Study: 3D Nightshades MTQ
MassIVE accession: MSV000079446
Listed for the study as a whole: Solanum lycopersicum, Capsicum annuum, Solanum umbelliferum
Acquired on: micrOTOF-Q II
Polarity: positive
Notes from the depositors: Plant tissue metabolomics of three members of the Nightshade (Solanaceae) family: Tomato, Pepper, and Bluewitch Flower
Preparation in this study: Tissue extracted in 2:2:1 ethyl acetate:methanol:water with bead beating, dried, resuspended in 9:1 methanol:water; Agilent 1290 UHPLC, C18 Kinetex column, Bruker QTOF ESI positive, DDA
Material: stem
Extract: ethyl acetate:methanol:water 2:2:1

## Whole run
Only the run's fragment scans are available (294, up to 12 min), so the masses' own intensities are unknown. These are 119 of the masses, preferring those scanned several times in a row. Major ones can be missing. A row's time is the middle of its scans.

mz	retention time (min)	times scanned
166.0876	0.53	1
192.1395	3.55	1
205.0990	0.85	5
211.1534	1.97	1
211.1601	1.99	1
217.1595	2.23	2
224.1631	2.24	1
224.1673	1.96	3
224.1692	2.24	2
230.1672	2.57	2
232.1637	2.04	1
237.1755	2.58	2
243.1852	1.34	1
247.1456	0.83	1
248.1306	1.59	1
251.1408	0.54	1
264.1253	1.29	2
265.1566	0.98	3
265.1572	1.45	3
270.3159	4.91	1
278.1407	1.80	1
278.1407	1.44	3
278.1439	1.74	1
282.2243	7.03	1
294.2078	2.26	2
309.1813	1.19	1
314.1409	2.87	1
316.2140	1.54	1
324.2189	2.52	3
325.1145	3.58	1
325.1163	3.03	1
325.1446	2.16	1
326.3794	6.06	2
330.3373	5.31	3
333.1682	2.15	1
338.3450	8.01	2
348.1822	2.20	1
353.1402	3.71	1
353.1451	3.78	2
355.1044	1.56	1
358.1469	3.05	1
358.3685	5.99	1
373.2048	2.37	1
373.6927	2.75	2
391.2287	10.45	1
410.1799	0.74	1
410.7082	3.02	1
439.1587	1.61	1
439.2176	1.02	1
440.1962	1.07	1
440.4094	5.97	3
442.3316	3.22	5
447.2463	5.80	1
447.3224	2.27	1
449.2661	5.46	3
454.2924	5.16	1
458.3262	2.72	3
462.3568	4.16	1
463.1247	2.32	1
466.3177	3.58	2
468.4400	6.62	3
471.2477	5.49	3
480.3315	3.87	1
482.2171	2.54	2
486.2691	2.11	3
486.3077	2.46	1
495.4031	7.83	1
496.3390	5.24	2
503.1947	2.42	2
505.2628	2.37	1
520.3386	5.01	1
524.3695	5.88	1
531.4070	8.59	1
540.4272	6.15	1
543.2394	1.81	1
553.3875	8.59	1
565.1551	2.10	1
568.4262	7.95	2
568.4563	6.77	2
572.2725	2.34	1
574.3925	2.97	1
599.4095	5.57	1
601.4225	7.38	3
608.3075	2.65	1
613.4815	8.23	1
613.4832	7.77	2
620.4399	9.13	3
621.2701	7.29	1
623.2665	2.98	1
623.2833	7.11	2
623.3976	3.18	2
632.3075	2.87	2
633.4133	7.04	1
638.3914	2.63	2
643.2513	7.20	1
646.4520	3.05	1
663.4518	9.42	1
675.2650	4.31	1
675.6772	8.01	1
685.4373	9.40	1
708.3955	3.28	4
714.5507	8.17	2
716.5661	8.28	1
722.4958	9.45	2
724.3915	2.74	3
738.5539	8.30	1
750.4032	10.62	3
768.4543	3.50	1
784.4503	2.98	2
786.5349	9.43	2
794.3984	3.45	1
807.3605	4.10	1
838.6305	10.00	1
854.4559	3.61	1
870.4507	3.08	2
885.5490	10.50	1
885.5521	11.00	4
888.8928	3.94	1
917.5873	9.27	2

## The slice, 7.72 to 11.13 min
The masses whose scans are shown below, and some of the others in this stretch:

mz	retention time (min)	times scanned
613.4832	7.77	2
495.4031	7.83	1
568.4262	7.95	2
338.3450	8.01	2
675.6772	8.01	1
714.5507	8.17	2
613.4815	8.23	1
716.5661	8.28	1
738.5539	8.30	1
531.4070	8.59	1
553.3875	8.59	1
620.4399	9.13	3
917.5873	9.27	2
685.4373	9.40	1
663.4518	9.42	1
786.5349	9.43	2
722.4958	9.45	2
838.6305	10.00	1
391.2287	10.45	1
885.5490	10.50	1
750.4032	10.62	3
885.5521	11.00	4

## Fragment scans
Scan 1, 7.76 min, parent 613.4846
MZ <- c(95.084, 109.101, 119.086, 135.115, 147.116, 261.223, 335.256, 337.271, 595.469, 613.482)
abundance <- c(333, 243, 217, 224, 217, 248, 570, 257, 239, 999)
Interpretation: Likely formula C39H64O5 ([M+H]+, ion C39H65O5+). Estimated probability 0.95. Class: Glycerolipids.
Assigned peaks: 613.482 C39H65O5+ precursor; 595.469 C39H63O4+ (loss of H2O); 337.271 C21H37O3+; 335.256 C21H35O3+; 261.223 C18H29O+; 147.116 C11H15+; 135.115 C10H15+; 119.086 C9H11+; 109.101 C8H13+; 95.084 C7H11+

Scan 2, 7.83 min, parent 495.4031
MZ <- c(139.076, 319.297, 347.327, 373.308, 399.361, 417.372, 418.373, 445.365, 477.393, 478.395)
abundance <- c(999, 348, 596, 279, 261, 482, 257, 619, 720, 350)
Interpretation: Neutral losses: H2O to 477.393.

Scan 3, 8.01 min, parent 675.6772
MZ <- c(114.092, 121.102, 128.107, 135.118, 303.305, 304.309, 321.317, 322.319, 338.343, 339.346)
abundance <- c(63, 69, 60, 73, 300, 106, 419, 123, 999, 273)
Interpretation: Composition C44H87N2O2+; not identified further. Estimated probability 0.99. Class: Fatty Acyls.
Assigned peaks: 338.343 C22H44NO+; 321.317 C22H41O+; 135.118 C10H15+; 128.107 C7H14NO+; 121.102 C9H13+; 114.092 C6H12NO+

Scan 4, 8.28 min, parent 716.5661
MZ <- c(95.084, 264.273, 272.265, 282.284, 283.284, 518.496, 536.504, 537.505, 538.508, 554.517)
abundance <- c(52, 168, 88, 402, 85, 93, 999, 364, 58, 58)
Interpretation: Likely formula C40H77NO9 ([M+H]+, ion C40H78NO9+). Estimated probability 0.97. Class: Sphingolipids.
Assigned peaks: 554.517 C34H68NO4+; 536.504 C34H66NO3+; 518.496 C34H64NO2+; 95.084 C7H11+

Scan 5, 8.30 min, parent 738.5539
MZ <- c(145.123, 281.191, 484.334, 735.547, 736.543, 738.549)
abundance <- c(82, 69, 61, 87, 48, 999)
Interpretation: Elutes with scan 4, and the two masses fit one molecule, C40H77NO9, as [M+H]+ there and [M+Na]+ here. That would make the ion C40H77NNaO9+.
Assigned peaks: 484.334 C26H46NO7+; 145.123 C8H17O2+

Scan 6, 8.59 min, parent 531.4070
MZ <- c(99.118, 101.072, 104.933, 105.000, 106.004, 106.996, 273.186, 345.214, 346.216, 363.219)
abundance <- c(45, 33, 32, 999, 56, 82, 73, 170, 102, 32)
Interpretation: Likely formula C30H58O5S ([M+H]+, ion C30H59O5S+). Estimated probability 0.96. Class: Carboxylic acids and derivatives.
Assigned peaks: 345.214 C18H33O4S+; 105.000 C3H5O2S+; 99.118 C7H15+
Possible structures for C30H58O5S [M+H]+ (probability): 44% Didodecyl 3,3'-sulphinylbispropionate, CCCCCCCCCCCCOC(=O)CC[S+]([O-])CCC(=O)OCCCCCCCCCCCC; 4% CCCCCCCCCCCCOC(=O)CCSCCC(=O)OCCCCCCC(O)CCCCC; 3% CCCCCCCCCCCCOC(=O)CCSCC(O)C(=O)OCCCCCCCCCCCC; 3% CCCCCCCCCCCCOC(=O)CCSCCC(=O)OCCCCCCCCCCCCO (in silico); 46% something else

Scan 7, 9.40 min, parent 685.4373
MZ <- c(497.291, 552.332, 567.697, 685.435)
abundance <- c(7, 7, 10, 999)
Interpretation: Composition C42H63NaO4P+; not identified further. Estimated probability 0.93. Class: Organic phosphoric acids and derivatives. Another ion of the same compound would help confirm this.

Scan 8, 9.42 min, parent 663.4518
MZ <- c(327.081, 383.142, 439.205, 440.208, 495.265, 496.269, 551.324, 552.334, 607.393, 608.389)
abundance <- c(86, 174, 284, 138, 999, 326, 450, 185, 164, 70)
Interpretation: Level 2: Tris(2,4-di-tert-butylphenyl)phosphate | C42H63O4P | [M+H]+ | CC(C)(C)c1ccc(OP(=O)(Oc2ccc(C(C)(C)C)cc2C(C)(C)C)Oc2ccc(C(C)(C)C)cc2C(C)(C)C)c(C(C)(C)C)c1. Compound class: Organic acids and derivatives / Organic phosphoric acids and derivatives.
Assigned peaks: 607.393 C38H56O4P+ (loss of C4H8); 551.324 C34H48O4P+; 495.265 C30H40O4P+; 439.205 C26H32O4P+; 383.142 C22H24O4P+

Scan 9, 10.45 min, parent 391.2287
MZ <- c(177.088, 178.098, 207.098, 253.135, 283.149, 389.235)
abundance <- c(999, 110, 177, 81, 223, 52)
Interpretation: C15H30N6O6, seen as [M+H]+; assigned to Hexa(methoxymethyl)melamine, COCN(COC)c1nc(N(COC)COC)nc(N(COC)COC)n1. Estimated probability 0.92. Class: Organonitrogen compounds.
Assigned peaks: 178.098 C9H12N3O+
Possible structures for C15H30N6O6 [M+H]+ (probability): 92% Hexa(methoxymethyl)melamine, COCN(COC)c1nc(N(COC)COC)nc(N(COC)COC)n1; 8% something else

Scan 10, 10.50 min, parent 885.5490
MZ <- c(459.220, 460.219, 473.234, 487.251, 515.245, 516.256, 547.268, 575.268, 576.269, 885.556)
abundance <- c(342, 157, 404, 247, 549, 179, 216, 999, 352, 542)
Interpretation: Best ion formula, uncertain: C55H73N4O6+. Estimated probability 0.53.
Assigned peaks: 885.556 C55H73N4O6+ precursor; 575.268 C35H35N4O4+; 547.268 C34H35N4O3+

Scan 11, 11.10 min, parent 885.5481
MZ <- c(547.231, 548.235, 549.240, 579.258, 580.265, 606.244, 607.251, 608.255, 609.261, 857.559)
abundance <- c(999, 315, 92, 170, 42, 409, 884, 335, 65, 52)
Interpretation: Likely formula C55H72N4O6 ([M+H]+, ion C55H73N4O6+). Estimated probability 0.90. Class: Tetrapyrroles and derivatives.
Assigned peaks: 857.559 C54H73N4O5+ (loss of CO); 607.251 C35H35N4O6+; 579.258 C34H35N4O5+

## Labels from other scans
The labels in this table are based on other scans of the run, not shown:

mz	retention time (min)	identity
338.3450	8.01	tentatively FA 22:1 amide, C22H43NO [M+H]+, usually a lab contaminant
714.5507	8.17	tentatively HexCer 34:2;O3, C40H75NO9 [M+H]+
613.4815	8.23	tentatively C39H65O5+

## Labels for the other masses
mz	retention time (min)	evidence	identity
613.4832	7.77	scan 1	probably C39H64O5 [M+H]+
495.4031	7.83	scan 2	unknown
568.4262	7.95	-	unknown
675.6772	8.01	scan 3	C44H87N2O2+
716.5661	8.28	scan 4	probably C40H77NO9 [M+H]+
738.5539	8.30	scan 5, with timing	probably [M+Na]+ of the molecule that gives 716.5661 (C40H77NO9)
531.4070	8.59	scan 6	probably C30H58O5S [M+H]+
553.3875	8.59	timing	probably [M+Na]+ of the molecule that gives 531.4070 (C30H58O5S)
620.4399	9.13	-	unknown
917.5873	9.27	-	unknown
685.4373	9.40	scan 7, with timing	probably [M+Na]+ of the molecule that gives 663.4518 (putatively Tris(2,4-di-tert-butylphenyl)phosphate), usually a lab contaminant
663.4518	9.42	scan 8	putatively Tris(2,4-di-tert-butylphenyl)phosphate, C42H63O4P [M+H]+, usually a lab contaminant
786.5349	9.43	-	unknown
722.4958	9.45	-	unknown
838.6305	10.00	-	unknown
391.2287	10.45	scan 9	Hexa(methoxymethyl)melamine, C15H30N6O6 [M+H]+, usually a lab contaminant
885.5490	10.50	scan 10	tentatively C55H73N4O6+
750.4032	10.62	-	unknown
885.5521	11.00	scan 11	probably C55H72N4O6 [M+H]+

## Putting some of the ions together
- At 8.28 min, 2 masses probably come from one molecule, C40H77NO9: 716.5661 [M+H]+ and 738.5539 [M+Na]+.
- At 8.59 min, 2 masses probably come from one molecule, C30H58O5S: 531.4070 [M+H]+ and 553.3875 [M+Na]+.
- At 9.42 min, 2 masses probably come from one molecule, putatively Tris(2,4-di-tert-butylphenyl)phosphate (C42H63O4P), usually a lab contaminant: 663.4518 [M+H]+ and 685.4373 [M+Na]+.